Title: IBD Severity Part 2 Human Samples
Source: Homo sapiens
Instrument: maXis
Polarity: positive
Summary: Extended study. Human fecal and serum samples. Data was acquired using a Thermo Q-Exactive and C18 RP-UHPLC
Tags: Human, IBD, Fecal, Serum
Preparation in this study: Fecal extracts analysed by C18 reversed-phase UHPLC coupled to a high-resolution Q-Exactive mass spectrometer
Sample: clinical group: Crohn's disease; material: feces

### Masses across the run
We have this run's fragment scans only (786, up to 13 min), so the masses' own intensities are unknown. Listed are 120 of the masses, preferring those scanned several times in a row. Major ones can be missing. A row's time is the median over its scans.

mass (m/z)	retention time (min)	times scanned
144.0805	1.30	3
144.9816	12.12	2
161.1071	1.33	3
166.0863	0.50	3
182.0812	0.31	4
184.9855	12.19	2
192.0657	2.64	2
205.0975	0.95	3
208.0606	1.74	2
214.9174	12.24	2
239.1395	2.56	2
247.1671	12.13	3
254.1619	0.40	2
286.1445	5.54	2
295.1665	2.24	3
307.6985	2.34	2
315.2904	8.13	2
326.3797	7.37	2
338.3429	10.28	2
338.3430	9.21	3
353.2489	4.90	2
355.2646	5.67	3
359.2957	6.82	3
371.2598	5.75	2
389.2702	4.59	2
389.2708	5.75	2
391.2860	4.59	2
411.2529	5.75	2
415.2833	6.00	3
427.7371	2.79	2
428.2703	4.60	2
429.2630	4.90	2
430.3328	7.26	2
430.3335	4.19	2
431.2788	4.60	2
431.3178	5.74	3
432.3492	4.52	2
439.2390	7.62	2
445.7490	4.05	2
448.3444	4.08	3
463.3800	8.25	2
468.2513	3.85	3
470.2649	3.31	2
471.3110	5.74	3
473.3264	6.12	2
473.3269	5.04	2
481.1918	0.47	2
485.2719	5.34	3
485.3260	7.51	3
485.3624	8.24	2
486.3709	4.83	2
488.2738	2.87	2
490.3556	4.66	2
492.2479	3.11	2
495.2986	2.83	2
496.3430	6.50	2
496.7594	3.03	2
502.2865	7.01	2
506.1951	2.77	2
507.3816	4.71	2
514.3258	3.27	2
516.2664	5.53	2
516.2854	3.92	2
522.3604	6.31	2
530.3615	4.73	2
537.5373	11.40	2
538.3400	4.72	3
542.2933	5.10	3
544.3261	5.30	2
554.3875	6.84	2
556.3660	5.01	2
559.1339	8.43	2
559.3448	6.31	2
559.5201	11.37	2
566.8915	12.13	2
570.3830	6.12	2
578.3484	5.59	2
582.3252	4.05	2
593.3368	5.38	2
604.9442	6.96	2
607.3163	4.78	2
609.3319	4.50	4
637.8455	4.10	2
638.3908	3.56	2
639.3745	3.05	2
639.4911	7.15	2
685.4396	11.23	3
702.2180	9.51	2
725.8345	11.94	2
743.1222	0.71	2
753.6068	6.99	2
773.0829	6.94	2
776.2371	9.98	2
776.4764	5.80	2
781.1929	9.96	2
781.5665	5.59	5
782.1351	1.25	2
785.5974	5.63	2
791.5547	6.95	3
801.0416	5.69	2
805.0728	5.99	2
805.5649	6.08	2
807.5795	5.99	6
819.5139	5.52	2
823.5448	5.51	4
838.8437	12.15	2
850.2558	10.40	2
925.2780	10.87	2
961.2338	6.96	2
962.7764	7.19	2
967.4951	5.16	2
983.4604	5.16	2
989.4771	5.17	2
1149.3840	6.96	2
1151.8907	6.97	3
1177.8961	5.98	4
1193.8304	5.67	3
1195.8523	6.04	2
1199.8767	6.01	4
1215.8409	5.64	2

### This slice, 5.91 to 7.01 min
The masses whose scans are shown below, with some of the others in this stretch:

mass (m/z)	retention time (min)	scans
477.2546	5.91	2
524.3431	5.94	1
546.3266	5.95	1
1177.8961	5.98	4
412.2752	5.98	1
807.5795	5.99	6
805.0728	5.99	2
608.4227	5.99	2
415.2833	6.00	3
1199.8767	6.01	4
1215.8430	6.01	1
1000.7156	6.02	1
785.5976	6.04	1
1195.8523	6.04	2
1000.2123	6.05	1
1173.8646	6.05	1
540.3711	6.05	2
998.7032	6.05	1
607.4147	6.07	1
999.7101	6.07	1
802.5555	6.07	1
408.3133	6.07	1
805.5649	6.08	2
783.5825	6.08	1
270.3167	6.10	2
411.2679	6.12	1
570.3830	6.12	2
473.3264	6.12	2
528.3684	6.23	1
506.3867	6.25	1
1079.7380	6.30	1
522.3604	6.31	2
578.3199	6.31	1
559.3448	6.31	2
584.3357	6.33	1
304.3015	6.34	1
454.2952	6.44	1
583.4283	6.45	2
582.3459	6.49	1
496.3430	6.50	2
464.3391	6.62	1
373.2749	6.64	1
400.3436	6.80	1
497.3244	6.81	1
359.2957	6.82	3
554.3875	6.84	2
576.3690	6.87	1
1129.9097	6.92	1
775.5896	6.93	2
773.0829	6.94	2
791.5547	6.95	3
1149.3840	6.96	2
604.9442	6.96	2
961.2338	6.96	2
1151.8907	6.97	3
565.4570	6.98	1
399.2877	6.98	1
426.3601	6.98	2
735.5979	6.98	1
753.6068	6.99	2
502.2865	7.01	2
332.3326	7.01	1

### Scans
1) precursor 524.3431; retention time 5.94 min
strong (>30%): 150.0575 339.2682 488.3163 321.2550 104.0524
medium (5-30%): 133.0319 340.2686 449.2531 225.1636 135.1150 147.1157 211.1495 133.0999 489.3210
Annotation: Likely formula C29H49NO5S ([M+H]+, ion C29H50NO5S+). Likely class: Steroids and steroid derivatives.
Peak formulas, by exact mass: 104.0524 C4H10NS+; 133.0999 C10H13+; 135.1150 C10H15+; 147.1157 C11H15+; 150.0575 C5H12NO2S+; 211.1495 C13H23S+; 225.1636 C14H25S+; 339.2682 C21H39OS+ (C8H11NO4 lost); 449.2531 C25H39NO4S+•; 488.3163 C29H46NO3S+ (2 H2O lost)

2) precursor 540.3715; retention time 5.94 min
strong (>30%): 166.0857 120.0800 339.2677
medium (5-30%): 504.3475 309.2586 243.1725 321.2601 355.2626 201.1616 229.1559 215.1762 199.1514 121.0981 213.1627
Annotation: [M+H]+ of C33H49NO5; best candidate, uncertain: Phe-DCA, CC(CCC(=O)NC(Cc1ccccc1)C(=O)O)C1CCC2C3CCC4CC(O)CCC4(C)C3CC(O)C12C. Likely class: Steroids and steroid derivatives.
Chance of each structure for C33H49NO5 [M+H]+: 69% Phe-DCA, CC(CCC(=O)NC(Cc1ccccc1)C(=O)O)C1CCC2C3CCC4CC(O)CCC4(C)C3CC(O)C12C; 4% Phenylalanine conjugated chenodeoxycholic acid, CC(CCC(=O)NC(Cc1ccccc1)C(=O)O)C1CCC2C3C(O)CC4CC(O)CCC4(C)C3CCC12C; 27% something else
Peak formulas, by exact mass: 120.0800 C8H10N+; 166.0857 C9H12NO2+; 201.1616 C15H21+; 213.1627 C16H21+; 215.1762 C16H23+; 229.1559 C16H21O+; 243.1725 C17H23O+; 321.2601 C17H37O5+; 339.2677 C24H35O+; 355.2626 C24H35O2+ (C9H15NO3 lost)

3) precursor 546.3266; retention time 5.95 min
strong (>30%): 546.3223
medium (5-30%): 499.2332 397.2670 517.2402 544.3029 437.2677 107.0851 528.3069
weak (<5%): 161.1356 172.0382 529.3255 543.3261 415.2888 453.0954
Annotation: Comes out with scan 1, and together they fit one molecule, C29H49NO5S, as [M+H]+ there and [M+Na]+ here. Without that clue: Mass differences fit H2O to 528.3069. By mass alone: 107.0851 C8H11+. Formula: undetermined. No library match.

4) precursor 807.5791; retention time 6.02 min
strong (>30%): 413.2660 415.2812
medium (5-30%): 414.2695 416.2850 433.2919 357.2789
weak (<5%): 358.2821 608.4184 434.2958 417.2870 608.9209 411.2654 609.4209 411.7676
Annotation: Ion formula C48H80NaO8+; adduct and structure open. Likely class: Steroids and steroid derivatives.
Peak formulas, by exact mass: 413.2660 C26H37O4+; 433.2919 C26H41O5+

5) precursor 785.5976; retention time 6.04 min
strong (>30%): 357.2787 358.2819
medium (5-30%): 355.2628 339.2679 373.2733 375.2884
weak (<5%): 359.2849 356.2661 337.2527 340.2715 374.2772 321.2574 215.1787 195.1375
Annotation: Ion formula C48H81O8+; adduct and structure open. A better scan would help confirm this.

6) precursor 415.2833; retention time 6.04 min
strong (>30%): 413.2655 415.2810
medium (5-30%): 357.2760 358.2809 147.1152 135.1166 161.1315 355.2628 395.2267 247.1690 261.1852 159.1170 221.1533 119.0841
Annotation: Ion formula C24H40NaO4+; adduct and structure open.

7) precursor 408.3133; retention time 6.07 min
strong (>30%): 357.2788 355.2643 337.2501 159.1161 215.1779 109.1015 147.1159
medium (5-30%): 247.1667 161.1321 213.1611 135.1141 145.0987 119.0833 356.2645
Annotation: By mass alone: 161.1321 C12H17+, 159.1161 C12H15+, 147.1159 C11H15+. Formula: undetermined. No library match.

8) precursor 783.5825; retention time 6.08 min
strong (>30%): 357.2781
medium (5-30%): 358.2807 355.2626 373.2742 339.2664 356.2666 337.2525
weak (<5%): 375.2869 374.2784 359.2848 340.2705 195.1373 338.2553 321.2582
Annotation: Tentatively CC(CCC(=O)O)C1CCC2C3C(O)CC4CC(OC(=O)CCC(C)C5CCC6C7C(O)CC8CC(O)CCC8(C)C7CC(O)C56C)CCC4(C)C3CCC12C or a related isomer (C48H78O8, [M+H]+).
Chance of each structure for C48H78O8 [M+H]+: 38% CC(CCC(=O)O)C1CCC2C3C(O)CC4CC(OC(=O)CCC(C)C5CCC6C7C(O)CC8CC(O)CCC8(C)C7CC(O)C56C)CCC4(C)C3CCC12C; 10% CC(CCC(=O)OC1CCC2(C)C(C1)CC(O)C1C2CC(O)C2(C)C(C(C)CCC(=O)O)CCC12)C1CCC2C3CCC4CC(O)CCC4(C)C3CC(O)C12C; 7% CC(CCC(=O)OC1CCC2(C)C(C1)CC(O)C1C2CC(O)C2(C)C(C(C)CCC(=O)O)CCC12)C1CCC2C3C(O)CC4CC(O)CCC4(C)C3CCC12C; 45% something else
Peak formulas, by exact mass: 339.2664 C24H35O+; 355.2626 C24H35O2+; 357.2781 C24H37O2+; 375.2869 C24H39O3+

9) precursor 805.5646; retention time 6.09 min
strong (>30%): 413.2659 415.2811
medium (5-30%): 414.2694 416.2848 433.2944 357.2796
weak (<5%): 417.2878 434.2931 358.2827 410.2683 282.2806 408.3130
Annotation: Elutes with scan 8, and the two masses fit one molecule, C48H78O8, as [M+H]+ there and [M+Na]+ here. Tentatively CC(CCC(=O)O)C1CCC2C3C(O)CC4CC(OC(=O)CCC(C)C5CCC6C7C(O)CC8CC(O)CCC8(C)C7CC(O)C56C)CCC4(C)C3CCC12C or a related isomer (C48H78O8, [M+Na]+). Another ion of the same compound would help confirm this.
Peak formulas, by exact mass: 413.2659 C26H37O4+

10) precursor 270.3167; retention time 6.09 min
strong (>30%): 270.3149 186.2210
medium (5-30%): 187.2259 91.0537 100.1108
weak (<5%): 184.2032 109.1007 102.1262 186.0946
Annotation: Ion formula C18H40N+; adduct and structure open. Likely class: Organonitrogen compounds.
Peak formulas, by exact mass: 100.1108 C6H14N+ (C12H26 lost); 102.1262 C6H16N+ (C12H24 lost); 184.2032 C12H26N+ (C6H14 lost); 186.2210 C12H28N+ (C6H12 lost); 270.3149 C18H40N+ precursor

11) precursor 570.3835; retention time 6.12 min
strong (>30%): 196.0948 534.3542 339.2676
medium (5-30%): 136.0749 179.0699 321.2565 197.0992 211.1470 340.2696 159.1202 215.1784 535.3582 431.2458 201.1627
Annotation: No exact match. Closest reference: Tyr-DCA, CC(CCC(=O)NC(Cc1ccc(O)cc1)C(=O)O)C1CCC2C3CCC4CC(O)CCC4(C)C3CC(O)C12C ([M+H]+ 556.3633), shifted by +14.0157 (+CH2). 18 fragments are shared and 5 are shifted. Likely C34H51NO6, observed as [M+H]+. Treat the relationship as a lead only.
Peak formulas, by exact mass: 136.0749 C8H10NO+; 179.0699 C10H11O3+; 201.1627 C15H21+; 211.1470 C16H19+; 215.1784 C16H23+; 321.2565 C24H33+; 339.2676 C24H35O+

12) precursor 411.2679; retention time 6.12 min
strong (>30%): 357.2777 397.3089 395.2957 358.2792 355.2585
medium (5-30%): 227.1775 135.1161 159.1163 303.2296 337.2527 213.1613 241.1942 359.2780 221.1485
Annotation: By mass alone: 159.1163 C12H15+, 135.1161 C10H15+. Formula: undetermined. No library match.

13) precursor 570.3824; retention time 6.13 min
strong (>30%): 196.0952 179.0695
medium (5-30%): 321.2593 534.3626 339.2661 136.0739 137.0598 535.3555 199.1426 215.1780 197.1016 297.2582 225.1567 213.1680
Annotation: Likely formula C34H51NO6 ([M+H]+, ion C34H52NO6+). Likely class: Steroids and steroid derivatives.
Chance of each structure for C34H51NO6 [M+H]+: 8% COC(=O)C(Cc1ccc(O)cc1)NC(=O)CCC(C)C1CCC2C3C(O)CC4CC(O)CCC4(C)C3CCC12C (in silico); 5% COc1ccc(CC(NC(=O)CCC(C)C2CCC3C4C(O)CC5CC(O)CCC5(C)C4CCC23C)C(=O)O)cc1 (in silico); 3% COc1ccc(CC(NC(=O)CCC(C)C2CCC3C4CCC5CC(O)CCC5(C)C4CC(O)C23C)C(=O)O)cc1 (in silico); 3% COC(=O)C(Cc1ccc(O)cc1)NC(=O)CCC(C)C1CCC2C3CCC4CC(O)CCC4(C)C3CC(O)C12C (in silico); 81% something else
Peak formulas, by exact mass: 136.0739 C8H10NO+; 179.0695 C10H11O3+; 196.0952 C10H14NO3+; 197.1016 C7H17O6+; 215.1780 C16H23+; 321.2593 C17H37O5+; 339.2661 C24H35O+

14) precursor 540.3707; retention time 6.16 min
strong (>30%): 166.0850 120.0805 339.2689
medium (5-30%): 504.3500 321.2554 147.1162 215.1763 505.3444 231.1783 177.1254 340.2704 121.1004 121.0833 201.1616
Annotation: [M+H]+ of C33H49NO5; best candidate, uncertain: Phe-DCA, CC(CCC(=O)NC(Cc1ccccc1)C(=O)O)C1CCC2C3CCC4CC(O)CCC4(C)C3CC(O)C12C. Likely class: Steroids and steroid derivatives.
Chance of each structure for C33H49NO5 [M+H]+: 69% Phe-DCA, CC(CCC(=O)NC(Cc1ccccc1)C(=O)O)C1CCC2C3CCC4CC(O)CCC4(C)C3CC(O)C12C; 4% Phenylalanine conjugated chenodeoxycholic acid, CC(CCC(=O)NC(Cc1ccccc1)C(=O)O)C1CCC2C3C(O)CC4CC(O)CCC4(C)C3CCC12C; 27% something else
Peak formulas, by exact mass: 120.0805 C8H10N+; 121.1004 C9H13+; 147.1162 C11H15+; 166.0850 C9H12NO2+; 177.1254 C12H17O+; 201.1616 C15H21+; 215.1763 C16H23+; 321.2554 C24H33+

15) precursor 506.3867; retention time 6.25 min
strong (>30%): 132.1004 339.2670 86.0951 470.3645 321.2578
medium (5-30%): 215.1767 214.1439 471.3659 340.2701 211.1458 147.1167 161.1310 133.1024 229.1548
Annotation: [M+H]+ of C30H51NO5; probably leucinodeoxycholic acid, CC(C)CC(NC(=O)CCC(C)C1CCC2C3CCC4CC(O)CCC4(C)C3CC(O)C12C)C(=O)O or a near isomer.

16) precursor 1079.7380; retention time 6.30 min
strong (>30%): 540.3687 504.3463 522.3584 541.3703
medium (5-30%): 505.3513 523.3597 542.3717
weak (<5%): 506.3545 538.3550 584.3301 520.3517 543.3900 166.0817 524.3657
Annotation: Ion formula C66H99N2O10+; adduct and structure open. Another ion of the same compound would help confirm this. Some main peaks are unassigned, so the spectrum may be mixed.

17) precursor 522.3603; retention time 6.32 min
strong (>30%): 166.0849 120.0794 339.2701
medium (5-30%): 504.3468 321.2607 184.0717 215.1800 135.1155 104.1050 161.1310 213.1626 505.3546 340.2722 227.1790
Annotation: Ion formula C33H48NO4+; adduct and structure open. Likely class: Steroids and steroid derivatives.
Peak formulas, by exact mass: 104.1050 C5H14NO+; 120.0794 C8H10N+; 135.1155 C10H15+; 161.1310 C12H17+; 166.0849 C9H12NO2+; 213.1626 C16H21+; 227.1790 C17H23+

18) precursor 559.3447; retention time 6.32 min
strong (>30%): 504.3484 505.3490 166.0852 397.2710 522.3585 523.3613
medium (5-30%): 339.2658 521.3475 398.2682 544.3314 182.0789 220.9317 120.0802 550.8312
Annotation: Mass differences fit HCl to 523.3613. By mass alone: 120.0802 C8H10N+. Formula: undetermined. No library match.

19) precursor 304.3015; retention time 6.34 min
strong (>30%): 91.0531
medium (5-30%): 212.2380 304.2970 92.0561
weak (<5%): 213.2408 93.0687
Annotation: [M]+ of C21H38N: Benzododecinium, CCCCCCCCCCCC[N+](C)(C)Cc1ccccc1, or an isomer much like it. Likely class: Benzene and substituted derivatives.
Peak formulas, by exact mass: 91.0531 C7H7+; 304.2970 C21H38N+ precursor

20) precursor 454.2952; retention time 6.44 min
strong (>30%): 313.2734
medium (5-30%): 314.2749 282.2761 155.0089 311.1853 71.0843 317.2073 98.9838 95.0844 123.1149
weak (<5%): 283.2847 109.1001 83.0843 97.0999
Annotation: [M+H]+ of LPE 16:0, C21H44NO7P (rule-based lipid annotation).
Peak formulas, by exact mass: 71.0843 C5H11+; 95.0844 C7H11+; 98.9838 H4O4P+; 109.1001 C8H13+; 123.1149 C9H15+; 155.0089 C3H8O5P+; 282.2761 C18H36NO+ (C3H9O6P lost); 317.2073 C20H29O3+

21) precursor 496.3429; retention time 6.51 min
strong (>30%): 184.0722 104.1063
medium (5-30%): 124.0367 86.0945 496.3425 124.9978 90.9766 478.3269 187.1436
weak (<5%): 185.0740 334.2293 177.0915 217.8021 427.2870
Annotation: lysophosphatidylcholine; LPC 16:0; C24H50NO7P; [M+H]+.
Peak formulas, by exact mass: 104.1063 C5H14NO+; 124.9978 C2H6O4P+; 184.0722 C5H15NO4P+; 478.3269 C24H49NO6P+ (H2O lost)

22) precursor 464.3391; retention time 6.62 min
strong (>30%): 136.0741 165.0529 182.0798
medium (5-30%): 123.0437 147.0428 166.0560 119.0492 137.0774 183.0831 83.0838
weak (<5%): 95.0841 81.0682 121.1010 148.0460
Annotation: Ion formula C27H46NO5+; adduct and structure open. Likely class: Carboxylic acids and derivatives.
Peak formulas, by exact mass: 83.0838 C6H11+; 95.0841 C7H11+; 119.0492 C8H7O+; 123.0437 C7H7O2+; 136.0741 C8H10NO+; 147.0428 C9H7O2+; 165.0529 C9H9O3+; 182.0798 C9H12NO3+

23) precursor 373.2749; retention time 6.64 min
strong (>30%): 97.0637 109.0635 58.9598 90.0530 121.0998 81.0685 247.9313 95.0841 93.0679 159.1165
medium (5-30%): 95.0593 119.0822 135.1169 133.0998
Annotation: Ion formula C24H37O3+; adduct and structure open. Likely class: Steroids and steroid derivatives.
Peak formulas, by exact mass: 81.0685 C6H9+; 95.0841 C7H11+; 97.0637 C6H9O+; 109.0635 C7H9O+; 121.0998 C9H13+; 133.0998 C10H13+; 159.1165 C12H15+

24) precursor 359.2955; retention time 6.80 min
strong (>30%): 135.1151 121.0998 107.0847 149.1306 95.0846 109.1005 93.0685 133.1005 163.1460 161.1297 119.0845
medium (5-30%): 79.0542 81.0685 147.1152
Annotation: Level 2: Lithocholic acid | C24H40O3 | [M+H-H2O]+ | CC(CCC(=O)O)C1CCC2C3CCC4CC(O)CCC4(C)C3CCC12C. Class: Lipids and lipid-like molecules > Steroids and steroid derivatives.
Peak formulas, by exact mass: 79.0542 C6H7+; 81.0685 C6H9+; 93.0685 C7H9+; 95.0846 C7H11+; 107.0847 C8H11+; 109.1005 C8H13+; 119.0845 C9H11+; 121.0998 C9H13+; 133.1005 C10H13+; 135.1151 C10H15+; 147.1152 C11H15+; 149.1306 C11H17+; 163.1460 C12H19+ (C12H20O2 lost)

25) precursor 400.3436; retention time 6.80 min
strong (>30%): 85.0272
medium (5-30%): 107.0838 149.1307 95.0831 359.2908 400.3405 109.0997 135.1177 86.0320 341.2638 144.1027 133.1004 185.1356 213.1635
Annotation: Ion formula C23H46NO4+; adduct and structure open. Likely class: Fatty Acyls.
Peak formulas, by exact mass: 85.0272 C4H5O2+; 107.0838 C8H11+; 109.0997 C8H13+; 133.1004 C10H13+; 149.1307 C11H17+; 341.2638 C20H37O4+ (C3H9N lost); 400.3405 C23H46NO4+ precursor

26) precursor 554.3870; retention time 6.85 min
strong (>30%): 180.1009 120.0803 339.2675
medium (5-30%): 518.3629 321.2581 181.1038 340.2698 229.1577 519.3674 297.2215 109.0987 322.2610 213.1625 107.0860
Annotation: Likely formula C34H51NO5 ([M+H]+, ion C34H52NO5+). Likely class: Steroids and steroid derivatives.
Chance of each structure for C34H51NO5 [M+H]+: 21% COC(=O)C(Cc1ccccc1)NC(=O)CCC(C)C1CCC2C3C(O)CC4CC(O)CCC4(C)C3CCC12C; 11% COC(=O)C(Cc1ccccc1)NC(=O)CCC(C)C1CCC2C3CCC4CC(O)CCC4(C)C3CC(O)C12C (in silico); 8% COC(=O)C(Cc1ccccc1)NC(=O)CCC(C)C1CCC2C3CC(O)C4CC(O)CCC4(C)C3CCC12C; 60% something else
Peak formulas, by exact mass: 120.0803 C8H10N+; 180.1009 C10H14NO2+; 213.1625 C16H21+; 229.1577 C16H21O+; 339.2675 C24H35O+

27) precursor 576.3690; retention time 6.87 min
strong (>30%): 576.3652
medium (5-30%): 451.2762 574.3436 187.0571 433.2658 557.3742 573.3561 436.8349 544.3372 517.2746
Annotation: Elutes with scan 26, and the two masses fit one molecule, C34H51NO5, as [M+H]+ there and [M+Na]+ here. That would make the ion C34H51NNaO5+.

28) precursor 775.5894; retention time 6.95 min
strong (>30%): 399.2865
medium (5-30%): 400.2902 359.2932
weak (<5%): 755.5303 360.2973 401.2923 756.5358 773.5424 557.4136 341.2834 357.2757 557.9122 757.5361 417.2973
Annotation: Ion formula C48H80NaO6+; adduct and structure open. Likely class: Steroids and steroid derivatives.
Peak formulas, by exact mass: 359.2932 C24H39O2+; 399.2865 C26H39O3+

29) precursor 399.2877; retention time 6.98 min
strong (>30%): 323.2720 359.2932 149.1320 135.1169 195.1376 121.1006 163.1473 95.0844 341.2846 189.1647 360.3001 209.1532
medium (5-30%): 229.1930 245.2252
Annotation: [M+Na]+ of Lithocholic acid (C24H40O3); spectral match. CC(CCC(=O)O)C1CCC2C3CCC4CC(O)CCC4(C)C3CCC12C. Compound class: Lipids and lipid-like molecules / Steroids and steroid derivatives.
Peak formulas, by exact mass: 95.0844 C7H11+; 121.1006 C9H13+; 149.1320 C11H17+; 163.1473 C12H19+; 195.1376 C12H19O2+; 209.1532 C13H21O2+ (C11H19NaO lost); 229.1930 C17H25+ (C7H15NaO3 lost); 245.2252 C18H29+ (C6H11NaO3 lost); 323.2720 C24H35+; 359.2932 C24H39O2+ (HNaO lost)

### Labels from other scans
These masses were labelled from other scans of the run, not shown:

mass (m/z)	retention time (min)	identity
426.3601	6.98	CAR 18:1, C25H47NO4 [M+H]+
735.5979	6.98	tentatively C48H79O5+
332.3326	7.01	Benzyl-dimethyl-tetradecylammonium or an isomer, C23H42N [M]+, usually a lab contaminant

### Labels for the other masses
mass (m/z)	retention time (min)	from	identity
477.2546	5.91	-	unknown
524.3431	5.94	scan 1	probably C29H49NO5S [M+H]+
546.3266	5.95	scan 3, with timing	probably [M+Na]+ of the molecule that gives 524.3431 (C29H49NO5S)
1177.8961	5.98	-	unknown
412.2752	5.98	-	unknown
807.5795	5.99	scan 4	C48H80NaO8+
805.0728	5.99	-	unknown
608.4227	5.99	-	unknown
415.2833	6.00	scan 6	probably C24H40NaO4+
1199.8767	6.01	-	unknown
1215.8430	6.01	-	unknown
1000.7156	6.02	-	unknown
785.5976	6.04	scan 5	probably C48H81O8+
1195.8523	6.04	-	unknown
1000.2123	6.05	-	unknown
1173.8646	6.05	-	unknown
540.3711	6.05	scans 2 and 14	tentatively Phe-DCA, C33H49NO5 [M+H]+
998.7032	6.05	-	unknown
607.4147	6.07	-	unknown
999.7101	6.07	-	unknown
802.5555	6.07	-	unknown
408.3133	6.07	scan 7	unknown
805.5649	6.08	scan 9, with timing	probably [M+Na]+ of the molecule that gives 783.5825 (C48H78O8)
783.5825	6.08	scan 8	tentatively CC(CCC(=O)O)C1CCC2C3C(O)CC4CC(OC(=O)CCC(C)C5CCC6C7C(O)CC8CC(O)CCC8(C)C7CC(O)C56C)CCC4(C)C3CCC12C or an isomer, C48H78O8 [M+H]+
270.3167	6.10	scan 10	C18H40N+
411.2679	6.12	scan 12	unknown
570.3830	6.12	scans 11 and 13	probably C34H51NO6 [M+H]+
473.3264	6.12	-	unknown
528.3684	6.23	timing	probably [M+Na]+ of the molecule that gives 506.3867 (likely leucinodeoxycholic acid or an isomer)
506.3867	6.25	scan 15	likely leucinodeoxycholic acid or an isomer, C30H51NO5 [M+H]+
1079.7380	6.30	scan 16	probably C66H99N2O10+ (the spectrum may be mixed)
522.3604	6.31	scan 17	C33H48NO4+
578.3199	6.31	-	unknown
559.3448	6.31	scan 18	unknown
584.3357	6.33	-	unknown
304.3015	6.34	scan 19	Benzododecinium or an isomer, C21H38N [M]+, usually a lab contaminant
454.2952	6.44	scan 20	LPE 16:0, C21H44NO7P [M+H]+
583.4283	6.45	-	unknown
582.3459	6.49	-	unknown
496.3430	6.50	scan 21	LPC 16:0, C24H50NO7P [M+H]+
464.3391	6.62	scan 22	C27H46NO5+
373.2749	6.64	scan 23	C24H37O3+
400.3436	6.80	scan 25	C23H46NO4+
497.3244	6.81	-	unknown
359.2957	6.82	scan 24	putatively Lithocholic acid, C24H40O3 [M+H-H2O]+
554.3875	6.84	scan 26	probably C34H51NO5 [M+H]+
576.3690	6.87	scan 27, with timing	probably [M+Na]+ of the molecule that gives 554.3875 (C34H51NO5)
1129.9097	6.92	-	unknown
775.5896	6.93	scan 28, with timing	probably [2M+Na]+ of the molecule that gives 399.2877 (putatively Lithocholic acid)
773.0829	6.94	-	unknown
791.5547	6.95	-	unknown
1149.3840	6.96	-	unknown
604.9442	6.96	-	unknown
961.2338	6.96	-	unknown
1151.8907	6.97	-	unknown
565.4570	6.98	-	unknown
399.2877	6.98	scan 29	putatively Lithocholic acid, C24H40O3 [M+Na]+
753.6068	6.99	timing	probably [2M+H]+ of the molecule that gives 399.2877 (putatively Lithocholic acid)
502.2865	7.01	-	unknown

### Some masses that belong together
- At 5.94 min, 2 masses probably come from one molecule, C29H49NO5S: 524.3431 [M+H]+ and 546.3266 [M+Na]+.
- At 6.08 min, 2 masses probably come from one molecule, tentatively CC(CCC(=O)O)C1CCC2C3C(O)CC4CC(OC(=O)CCC(C)C5CCC6C7C(O)CC8CC(O)CCC8(C)C7CC(O)C56C)CCC4(C)C3CCC12C or an isomer (C48H78O8): 783.5825 [M+H]+ and 805.5649 [M+Na]+.
- At 6.25 min, 2 masses probably come from one molecule, likely leucinodeoxycholic acid or an isomer (C30H51NO5): 506.3867 [M+H]+ and 528.3684 [M+Na]+.
- At 6.84 min, 2 masses probably come from one molecule, C34H51NO5: 554.3875 [M+H]+ and 576.3690 [M+Na]+.
- At 6.98 min, 3 masses probably come from one molecule, putatively Lithocholic acid (C24H40O3): 399.2877 [M+Na]+, 753.6068 [2M+H]+ and 775.5896 [2M+Na]+.